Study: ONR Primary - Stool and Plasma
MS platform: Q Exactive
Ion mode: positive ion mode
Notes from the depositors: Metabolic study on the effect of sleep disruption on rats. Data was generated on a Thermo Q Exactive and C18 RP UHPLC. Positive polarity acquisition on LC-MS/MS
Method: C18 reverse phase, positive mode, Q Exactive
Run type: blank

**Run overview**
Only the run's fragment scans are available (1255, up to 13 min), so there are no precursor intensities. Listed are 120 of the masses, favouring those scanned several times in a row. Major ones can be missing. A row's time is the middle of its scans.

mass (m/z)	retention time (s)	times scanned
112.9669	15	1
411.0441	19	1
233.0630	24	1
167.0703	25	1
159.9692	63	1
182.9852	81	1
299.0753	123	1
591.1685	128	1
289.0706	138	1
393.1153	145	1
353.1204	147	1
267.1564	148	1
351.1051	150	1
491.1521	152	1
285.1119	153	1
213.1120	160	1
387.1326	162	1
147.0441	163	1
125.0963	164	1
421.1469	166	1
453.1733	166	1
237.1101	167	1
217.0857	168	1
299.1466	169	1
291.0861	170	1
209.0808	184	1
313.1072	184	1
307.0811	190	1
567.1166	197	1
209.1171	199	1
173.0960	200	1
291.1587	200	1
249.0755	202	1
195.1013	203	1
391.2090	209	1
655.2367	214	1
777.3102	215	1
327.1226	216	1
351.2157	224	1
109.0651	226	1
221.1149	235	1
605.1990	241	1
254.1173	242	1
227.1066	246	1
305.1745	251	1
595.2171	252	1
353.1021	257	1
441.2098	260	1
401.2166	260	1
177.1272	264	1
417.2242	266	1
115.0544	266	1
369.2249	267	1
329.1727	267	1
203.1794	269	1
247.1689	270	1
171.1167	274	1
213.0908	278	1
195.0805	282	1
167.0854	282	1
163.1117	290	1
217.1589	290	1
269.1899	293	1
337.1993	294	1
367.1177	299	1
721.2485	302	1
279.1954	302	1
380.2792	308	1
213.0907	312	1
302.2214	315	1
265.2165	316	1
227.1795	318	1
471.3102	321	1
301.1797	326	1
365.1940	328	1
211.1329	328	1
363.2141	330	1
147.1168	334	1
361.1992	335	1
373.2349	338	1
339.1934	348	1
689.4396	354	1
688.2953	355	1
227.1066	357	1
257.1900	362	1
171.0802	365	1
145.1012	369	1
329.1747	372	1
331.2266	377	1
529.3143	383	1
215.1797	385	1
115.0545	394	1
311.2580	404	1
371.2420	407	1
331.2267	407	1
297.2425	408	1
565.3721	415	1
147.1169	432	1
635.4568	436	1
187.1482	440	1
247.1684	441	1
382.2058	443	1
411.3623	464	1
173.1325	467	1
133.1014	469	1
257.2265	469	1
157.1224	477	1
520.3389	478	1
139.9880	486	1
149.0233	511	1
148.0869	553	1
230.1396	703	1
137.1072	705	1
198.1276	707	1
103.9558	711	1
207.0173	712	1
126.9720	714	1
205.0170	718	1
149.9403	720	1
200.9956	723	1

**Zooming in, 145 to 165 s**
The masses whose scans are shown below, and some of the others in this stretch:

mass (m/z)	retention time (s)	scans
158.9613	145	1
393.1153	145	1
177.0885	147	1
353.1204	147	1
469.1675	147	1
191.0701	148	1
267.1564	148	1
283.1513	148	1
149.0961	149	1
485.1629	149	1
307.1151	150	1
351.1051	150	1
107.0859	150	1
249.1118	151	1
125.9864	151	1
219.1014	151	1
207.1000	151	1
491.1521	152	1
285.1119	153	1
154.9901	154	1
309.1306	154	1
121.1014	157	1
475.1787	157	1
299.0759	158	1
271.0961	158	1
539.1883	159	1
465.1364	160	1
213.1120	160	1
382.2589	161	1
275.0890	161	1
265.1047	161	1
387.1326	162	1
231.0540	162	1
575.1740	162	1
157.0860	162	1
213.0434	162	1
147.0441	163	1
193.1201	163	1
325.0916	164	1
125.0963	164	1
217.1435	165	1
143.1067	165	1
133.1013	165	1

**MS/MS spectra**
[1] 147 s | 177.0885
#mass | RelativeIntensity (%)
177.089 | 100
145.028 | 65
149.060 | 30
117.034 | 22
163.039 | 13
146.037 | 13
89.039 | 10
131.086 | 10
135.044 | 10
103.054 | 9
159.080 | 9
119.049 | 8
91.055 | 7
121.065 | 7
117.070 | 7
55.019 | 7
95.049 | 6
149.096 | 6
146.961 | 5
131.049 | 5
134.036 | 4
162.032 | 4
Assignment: Best ion formula, uncertain: C9H14NaO2+. This ion alone may not settle the call.

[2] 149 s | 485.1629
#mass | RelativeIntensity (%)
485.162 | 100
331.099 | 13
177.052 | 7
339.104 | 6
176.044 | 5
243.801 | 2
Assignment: Likely formula C20H30O12 ([M+Na]+, ion C20H30NaO12+).

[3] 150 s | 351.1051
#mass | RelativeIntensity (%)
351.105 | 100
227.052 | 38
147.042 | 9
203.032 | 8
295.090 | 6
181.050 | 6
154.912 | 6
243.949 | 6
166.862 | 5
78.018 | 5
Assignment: The ion is C15H20NaO8+. (p = 0.92).
Annotated peaks: 351.105 = C15H20NaO8+ (precursor); 227.052 = C8H12NaO6+; 203.032 = C9H8NaO4+; 181.050 = C9H9O4+; 147.042 = C7H8NaO2+

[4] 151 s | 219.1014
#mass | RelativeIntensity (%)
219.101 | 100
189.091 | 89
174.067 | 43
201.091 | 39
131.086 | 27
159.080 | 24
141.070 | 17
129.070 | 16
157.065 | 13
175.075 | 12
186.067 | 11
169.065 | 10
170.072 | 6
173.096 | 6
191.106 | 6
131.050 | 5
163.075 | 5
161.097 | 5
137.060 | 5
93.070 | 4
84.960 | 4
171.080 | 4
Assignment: The ion is C13H15O3+. (p = 1.00).
Annotated peaks: 219.101 = C13H15O3+ (precursor); 201.091 = C13H13O2+ (H2O lost); 191.106 = C12H15O2+ (CO lost); 189.091 = C12H13O2+ (CH2O lost); 186.067 = C12H10O2+•; 175.075 = C11H11O2+ (C2H4O lost); 174.067 = C11H10O2+•; 173.096 = C12H13O+ (CH2O2 lost); 171.080 = C12H11O+ (CH4O2 lost); 169.065 = C12H9O+; 163.075 = C10H11O2+ (C3H4O lost); 161.097 = C11H13O+ (C2H2O2 lost); 159.080 = C11H11O+ (C2H4O2 lost); 157.065 = C11H9O+ (C2H6O2 lost); 141.070 = C11H9+ (C2H6O3 lost); 137.060 = C8H9O2+ (C5H6O lost); 131.086 = C10H11+ (C3H4O3 lost); 131.050 = C9H7O+ (C4H8O2 lost); 129.070 = C10H9+ (C3H6O3 lost); 93.070 = C7H9+

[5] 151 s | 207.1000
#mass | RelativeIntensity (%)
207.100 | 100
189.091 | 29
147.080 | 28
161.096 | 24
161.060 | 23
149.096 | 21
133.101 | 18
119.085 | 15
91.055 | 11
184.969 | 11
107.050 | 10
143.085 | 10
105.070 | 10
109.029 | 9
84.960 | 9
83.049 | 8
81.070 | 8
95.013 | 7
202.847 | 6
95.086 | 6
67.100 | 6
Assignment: Neutral losses: CH2O2 + H2O to 143.085. Low-mass fragments fit 149.096 C10H13O+, 133.101 C10H13+, 119.085 C9H11+, 109.029 C6H5O2+, 105.070 C8H9+, 95.086 C7H11+, 91.055 C7H7+, 83.049 C5H7O+, 81.070 C6H9+. Formula: undetermined. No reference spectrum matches.

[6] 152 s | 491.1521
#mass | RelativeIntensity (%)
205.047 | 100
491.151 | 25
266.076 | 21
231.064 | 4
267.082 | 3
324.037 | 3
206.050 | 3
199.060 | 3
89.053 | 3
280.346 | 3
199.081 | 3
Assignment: Likely formula C22H28O11 ([M+Na]+, ion C22H28NaO11+). (p = 0.96).
Annotated peaks: 491.151 = C22H28NaO11+ (precursor); 266.076 = C11H15NaO6+•; 205.047 = C9H10NaO4+
Possible structures for C22H28O11 [M+Na]+ (probability): COc1cc(C(=O)C(CO)Oc2c(OC)cc(C(O)C(O)CO)cc2OC)cc(OC)c1O (in silico), p=19%; none of these, p=81%

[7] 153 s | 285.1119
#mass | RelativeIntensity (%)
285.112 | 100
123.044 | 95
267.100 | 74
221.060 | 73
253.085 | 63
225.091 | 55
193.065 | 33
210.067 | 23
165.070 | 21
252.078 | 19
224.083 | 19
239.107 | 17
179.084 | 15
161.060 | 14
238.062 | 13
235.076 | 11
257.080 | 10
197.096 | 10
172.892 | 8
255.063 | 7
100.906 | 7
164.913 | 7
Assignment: [M+H-H2O]+ of C17H18O5; best candidate, uncertain: guaiacyl chalcone, COc1cc(C=CC(O)c2ccc(O)c(OC)c2)ccc1O. (p = 0.61).
Annotated peaks: 285.112 = C17H17O4+ (precursor); 253.085 = C16H13O3+ (CH4O lost); 252.078 = C16H12O3+•; 239.107 = C16H15O2+ (CH2O2 lost); 238.062 = C15H10O3+•; 235.076 = C16H11O2+; 225.091 = C15H13O2+ (C2H4O2 lost); 224.083 = C15H12O2+•; 221.060 = C15H9O2+; 210.067 = C14H10O2+•; 197.096 = C14H13O+ (C3H4O3 lost); 193.065 = C14H9O+ (C3H8O3 lost); 165.070 = C13H9+; 161.060 = C10H9O2+; 123.044 = C7H7O2+
Possible structures for C17H18O5 [M+H-H2O]+ (probability): guaiacyl chalcone, COc1cc(C=CC(O)c2ccc(O)c(OC)c2)ccc1O, p=61%; none of these, p=39%

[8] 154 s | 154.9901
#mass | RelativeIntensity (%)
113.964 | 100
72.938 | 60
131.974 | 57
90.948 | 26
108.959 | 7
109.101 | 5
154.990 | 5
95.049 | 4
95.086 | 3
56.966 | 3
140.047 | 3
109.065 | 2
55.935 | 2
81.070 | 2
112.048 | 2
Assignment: Likely inorganic or metal-containing ion. (p = 0.80)

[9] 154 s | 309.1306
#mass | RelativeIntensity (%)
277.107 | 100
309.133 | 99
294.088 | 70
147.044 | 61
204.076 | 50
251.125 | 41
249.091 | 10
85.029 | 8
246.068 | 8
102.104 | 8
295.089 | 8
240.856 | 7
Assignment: The ion is C14H22NaO6+. This ion alone may not settle the call.

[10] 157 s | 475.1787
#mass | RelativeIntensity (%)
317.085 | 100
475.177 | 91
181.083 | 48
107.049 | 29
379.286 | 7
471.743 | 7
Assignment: Best ion formula, uncertain: C19H32NaO12+. (p = 0.87).
Annotated peaks: 475.177 = C19H32NaO12+ (precursor); 317.085 = C11H18NaO9+; 181.083 = C8H14NaO3+; 107.049 = C7H7O+
Possible structures for C19H32O12 [M+Na]+ (probability): CC(OC1OC(COC2OCC(O)(CO)C2O)C(O)C(O)C1O)C1CC(=O)OC1(C)C, p=5%; OCCC12CCC(OC3OCC(O)C(O)C3OC3OC(CO)C(O)C(O)C3O)(CC1)O2 (in silico), p=5%; none of these, p=90%

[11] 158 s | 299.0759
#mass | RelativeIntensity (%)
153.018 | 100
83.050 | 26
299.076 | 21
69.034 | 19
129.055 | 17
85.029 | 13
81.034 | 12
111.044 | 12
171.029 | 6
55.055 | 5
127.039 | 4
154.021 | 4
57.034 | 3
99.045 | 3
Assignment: Level 4: C13H14O8 | [M+H]+.
Annotated peaks: 299.076 = C13H15O8+ (precursor); 171.029 = C7H7O5+; 153.018 = C7H5O4+; 129.055 = C6H9O3+; 111.044 = C6H7O2+; 85.029 = C4H5O2+; 83.050 = C5H7O+; 81.034 = C5H5O+; 69.034 = C4H5O+; 55.055 = C4H7+

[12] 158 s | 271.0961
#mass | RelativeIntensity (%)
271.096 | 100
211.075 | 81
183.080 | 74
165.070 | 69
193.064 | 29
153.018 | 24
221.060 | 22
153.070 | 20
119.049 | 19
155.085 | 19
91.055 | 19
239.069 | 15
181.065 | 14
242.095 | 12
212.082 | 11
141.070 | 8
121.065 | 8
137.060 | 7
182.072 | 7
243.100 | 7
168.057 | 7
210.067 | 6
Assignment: Tentatively COc1cc(C=Cc2ccc(O)c(C=O)c2)ccc1O or a related isomer (C16H14O4, [M+H]+). (p = 0.50). Class: Stilbenes.
Annotated peaks: 271.096 = C16H15O4+ (precursor); 242.095 = C15H14O3+•; 221.060 = C15H9O2+; 211.075 = C14H11O2+ (C2H4O2 lost); 193.064 = C14H9O+ (C2H6O3 lost); 183.080 = C13H11O+ (C3H4O3 lost); 181.065 = C13H9O+ (C3H6O3 lost); 165.070 = C13H9+; 155.085 = C12H11+; 153.070 = C12H9+; 153.018 = C7H5O4+; 141.070 = C11H9+; 137.060 = C8H9O2+; 121.065 = C8H9O+; 119.049 = C8H7O+; 91.055 = C7H7+
Possible structures for C16H14O4 [M+H]+ (probability): COc1cc(C=Cc2ccc(O)c(C=O)c2)ccc1O, p=12%; COc1cc(C=Cc2ccc(O)cc2)cc(C=O)c1O (in silico), p=5%; none of these, p=83%

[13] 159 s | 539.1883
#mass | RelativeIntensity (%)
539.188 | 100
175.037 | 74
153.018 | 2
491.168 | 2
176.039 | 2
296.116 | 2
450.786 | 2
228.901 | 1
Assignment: Best ion formula, uncertain: C27H32NaO10+. (p = 0.67).
Annotated peaks: 539.188 = C27H32NaO10+ (precursor); 175.037 = C8H8NaO3+
Possible structures for C27H32O10 [M+Na]+ (probability): COc1cc(C(O)C(CO)Oc2ccc(C(O)C(CO)c3ccc(O)c(OC)c3)cc2OC)ccc1O, p=29%; none of these, p=71%

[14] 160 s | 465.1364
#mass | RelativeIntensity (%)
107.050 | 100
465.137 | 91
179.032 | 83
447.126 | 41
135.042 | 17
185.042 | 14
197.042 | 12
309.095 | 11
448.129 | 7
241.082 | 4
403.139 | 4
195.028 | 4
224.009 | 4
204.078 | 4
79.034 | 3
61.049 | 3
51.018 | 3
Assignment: Best ion formula, uncertain: C20H26NaO11+. (p = 0.51).
Annotated peaks: 465.137 = C20H26NaO11+ (precursor); 447.126 = C20H24NaO10+ (H2O lost); 309.095 = C13H18NaO7+; 197.042 = C7H10NaO5+; 195.028 = C7H8NaO5+; 185.042 = C6H10NaO5+; 179.032 = C7H8NaO4+; 135.042 = C6H8NaO2+; 107.050 = C7H7O+

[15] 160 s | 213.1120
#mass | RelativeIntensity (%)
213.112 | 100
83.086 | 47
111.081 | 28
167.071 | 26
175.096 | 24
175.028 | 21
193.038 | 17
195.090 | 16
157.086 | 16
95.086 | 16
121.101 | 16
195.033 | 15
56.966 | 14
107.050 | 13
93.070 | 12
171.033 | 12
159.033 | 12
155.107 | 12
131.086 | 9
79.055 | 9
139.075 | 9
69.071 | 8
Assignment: The ion is C11H17O4+. (p = 0.98).
Annotated peaks: 213.112 = C11H17O4+ (precursor); 175.096 = C8H15O4+ (C3H2 lost); 167.071 = C9H11O3+ (C2H6O lost); 157.086 = C8H13O3+ (C3H4O lost); 155.107 = C9H15O2+ (C2H2O2 lost); 139.075 = C8H11O2+ (C3H6O2 lost); 131.086 = C10H11+; 121.101 = C9H13+ (C2H4O4 lost); 111.081 = C7H11O+; 107.050 = C7H7O+; 95.086 = C7H11+; 93.070 = C7H9+; 83.086 = C6H11+; 79.055 = C6H7+; 69.071 = C5H9+
Possible structures for C11H16O4 [M+H]+ (probability): 8-oxo-8-prop-2-ynoxyoctanoic acid, C#CCOC(=O)CCCCCCC(=O)O, p=44%; none of these, p=56%

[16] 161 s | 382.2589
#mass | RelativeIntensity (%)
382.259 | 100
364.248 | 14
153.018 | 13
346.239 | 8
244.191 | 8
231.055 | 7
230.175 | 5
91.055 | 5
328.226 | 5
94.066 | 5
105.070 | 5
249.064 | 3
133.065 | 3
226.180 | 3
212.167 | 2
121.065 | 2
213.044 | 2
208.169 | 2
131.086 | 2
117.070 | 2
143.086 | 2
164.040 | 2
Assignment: Likely formula C21H35NO5 ([M+H]+, ion C21H36NO5+). (p = 0.86).
Annotated peaks: 382.259 = C21H36NO5+ (precursor); 364.248 = C21H34NO4+ (H2O lost); 346.239 = C21H32NO3+ (2 H2O lost); 244.191 = C13H26NO3+; 230.175 = C12H24NO3+; 208.169 = C13H22NO+; 153.018 = C7H5O4+; 143.086 = C11H11+; 133.065 = C9H9O+; 131.086 = C10H11+; 121.065 = C8H9O+; 117.070 = C9H9+; 105.070 = C8H9+; 94.066 = C6H8N+; 91.055 = C7H7+

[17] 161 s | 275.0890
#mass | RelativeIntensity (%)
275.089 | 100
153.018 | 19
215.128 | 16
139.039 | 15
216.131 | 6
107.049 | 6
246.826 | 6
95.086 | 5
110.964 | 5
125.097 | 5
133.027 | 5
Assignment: Likely formula C13H16O5 ([M+Na]+, ion C13H16NaO5+). This ion alone may not settle the call. (p = 0.81).
Annotated peaks: 275.089 = C13H16NaO5+ (precursor); 153.018 = C7H5O4+; 139.039 = C7H7O3+; 125.097 = C8H13O+; 107.049 = C7H7O+; 95.086 = C7H11+

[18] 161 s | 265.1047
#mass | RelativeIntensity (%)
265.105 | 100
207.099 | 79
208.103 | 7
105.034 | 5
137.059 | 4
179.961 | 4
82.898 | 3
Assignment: Best ion formula, uncertain: C12H18NaO5+. (p = 0.80).
Annotated peaks: 265.105 = C12H18NaO5+ (precursor); 207.099 = C10H16NaO3+ (C2H2O2 lost); 105.034 = C7H5O+

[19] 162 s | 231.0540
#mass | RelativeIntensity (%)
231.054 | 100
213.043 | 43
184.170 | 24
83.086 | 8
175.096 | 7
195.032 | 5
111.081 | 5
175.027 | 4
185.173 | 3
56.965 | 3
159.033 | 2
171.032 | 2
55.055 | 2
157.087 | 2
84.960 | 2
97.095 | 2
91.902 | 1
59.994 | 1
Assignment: Likely metal adduct ion. This scan alone may not settle the call. (p = 0.93)

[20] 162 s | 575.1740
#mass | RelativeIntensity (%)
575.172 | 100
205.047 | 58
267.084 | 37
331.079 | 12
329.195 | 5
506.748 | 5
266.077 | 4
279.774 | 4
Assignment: The ion is C26H32NaO13+. (p = 0.95).
Annotated peaks: 575.172 = C26H32NaO13+ (precursor); 331.079 = C15H16NaO7+; 267.084 = C11H16NaO6+; 205.047 = C9H10NaO4+

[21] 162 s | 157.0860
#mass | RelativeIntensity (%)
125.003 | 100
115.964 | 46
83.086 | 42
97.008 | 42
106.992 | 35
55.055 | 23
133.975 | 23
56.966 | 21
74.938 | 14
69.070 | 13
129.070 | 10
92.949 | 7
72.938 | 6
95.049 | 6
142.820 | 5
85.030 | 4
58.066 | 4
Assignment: The ion is C8H13O3+. May be an in-source fragment. Some main peaks are unassigned, so the spectrum may be mixed.

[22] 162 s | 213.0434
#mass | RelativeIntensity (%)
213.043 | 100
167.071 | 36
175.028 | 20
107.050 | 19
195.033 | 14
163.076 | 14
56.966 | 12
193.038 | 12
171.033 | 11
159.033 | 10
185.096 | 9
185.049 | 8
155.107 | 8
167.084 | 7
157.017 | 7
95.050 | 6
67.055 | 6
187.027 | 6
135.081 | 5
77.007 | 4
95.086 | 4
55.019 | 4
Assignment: Reads as calcium adduct ion (CaC8H13O4+). This scan alone may not settle the call. (p = 0.92)

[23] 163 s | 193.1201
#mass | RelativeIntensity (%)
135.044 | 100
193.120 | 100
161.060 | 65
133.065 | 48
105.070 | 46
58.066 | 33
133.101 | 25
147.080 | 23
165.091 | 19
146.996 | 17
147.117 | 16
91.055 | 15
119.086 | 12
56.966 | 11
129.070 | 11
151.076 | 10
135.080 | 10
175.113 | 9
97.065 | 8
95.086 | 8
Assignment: Low-mass fragments fit 147.080 C10H11O+, 119.086 C9H11+, 97.065 C6H9O+, 95.086 C7H11+. Formula: undetermined. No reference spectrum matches.

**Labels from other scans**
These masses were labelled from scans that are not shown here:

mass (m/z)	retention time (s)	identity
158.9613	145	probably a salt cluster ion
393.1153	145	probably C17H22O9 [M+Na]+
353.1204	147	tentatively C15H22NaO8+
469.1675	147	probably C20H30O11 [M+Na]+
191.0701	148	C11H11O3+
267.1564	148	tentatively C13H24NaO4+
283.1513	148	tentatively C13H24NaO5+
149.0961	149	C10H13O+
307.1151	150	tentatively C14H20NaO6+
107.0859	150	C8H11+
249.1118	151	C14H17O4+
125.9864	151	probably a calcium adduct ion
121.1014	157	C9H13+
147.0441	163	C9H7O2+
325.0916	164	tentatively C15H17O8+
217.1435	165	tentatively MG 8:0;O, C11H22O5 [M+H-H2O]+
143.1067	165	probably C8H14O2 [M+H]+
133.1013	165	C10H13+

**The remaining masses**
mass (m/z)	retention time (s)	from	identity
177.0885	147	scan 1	tentatively C9H14NaO2+
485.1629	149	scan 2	probably C20H30O12 [M+Na]+
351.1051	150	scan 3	C15H20NaO8+
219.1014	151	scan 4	C13H15O3+
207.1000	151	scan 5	no label
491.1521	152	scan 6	probably C22H28O11 [M+Na]+
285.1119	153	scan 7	tentatively guaiacyl chalcone, C17H18O5 [M+H-H2O]+
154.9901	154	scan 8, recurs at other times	probably an inorganic or metal-containing ion (perhaps background, or a peak's tail)
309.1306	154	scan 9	probably C14H22NaO6+
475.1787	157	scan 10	tentatively C19H32NaO12+
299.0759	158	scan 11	probably C13H14O8 [M+H]+
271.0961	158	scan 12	tentatively COc1cc(C=Cc2ccc(O)c(C=O)c2)ccc1O or an isomer, C16H14O4 [M+H]+
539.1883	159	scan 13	tentatively C27H32NaO10+
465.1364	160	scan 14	tentatively C20H26NaO11+
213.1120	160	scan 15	C11H17O4+
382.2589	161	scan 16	probably C21H35NO5 [M+H]+
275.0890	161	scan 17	probably C13H16O5 [M+Na]+
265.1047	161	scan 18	tentatively C12H18NaO5+
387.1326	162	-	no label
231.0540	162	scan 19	probably a metal adduct ion
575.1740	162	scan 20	C26H32NaO13+
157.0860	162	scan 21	probably C8H13O3+ (the spectrum may be mixed)
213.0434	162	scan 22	probably a calcium adduct ion
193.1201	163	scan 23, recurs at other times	no label (perhaps background, or a peak's tail)
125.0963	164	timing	probably [M+H-H2O]+ of the molecule that gives 143.1067 (C8H14O2)

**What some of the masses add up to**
- At 165 s, 2 masses probably come from one molecule, C8H14O2: 143.1067 [M+H]+ and 125.0963 [M+H-H2O]+.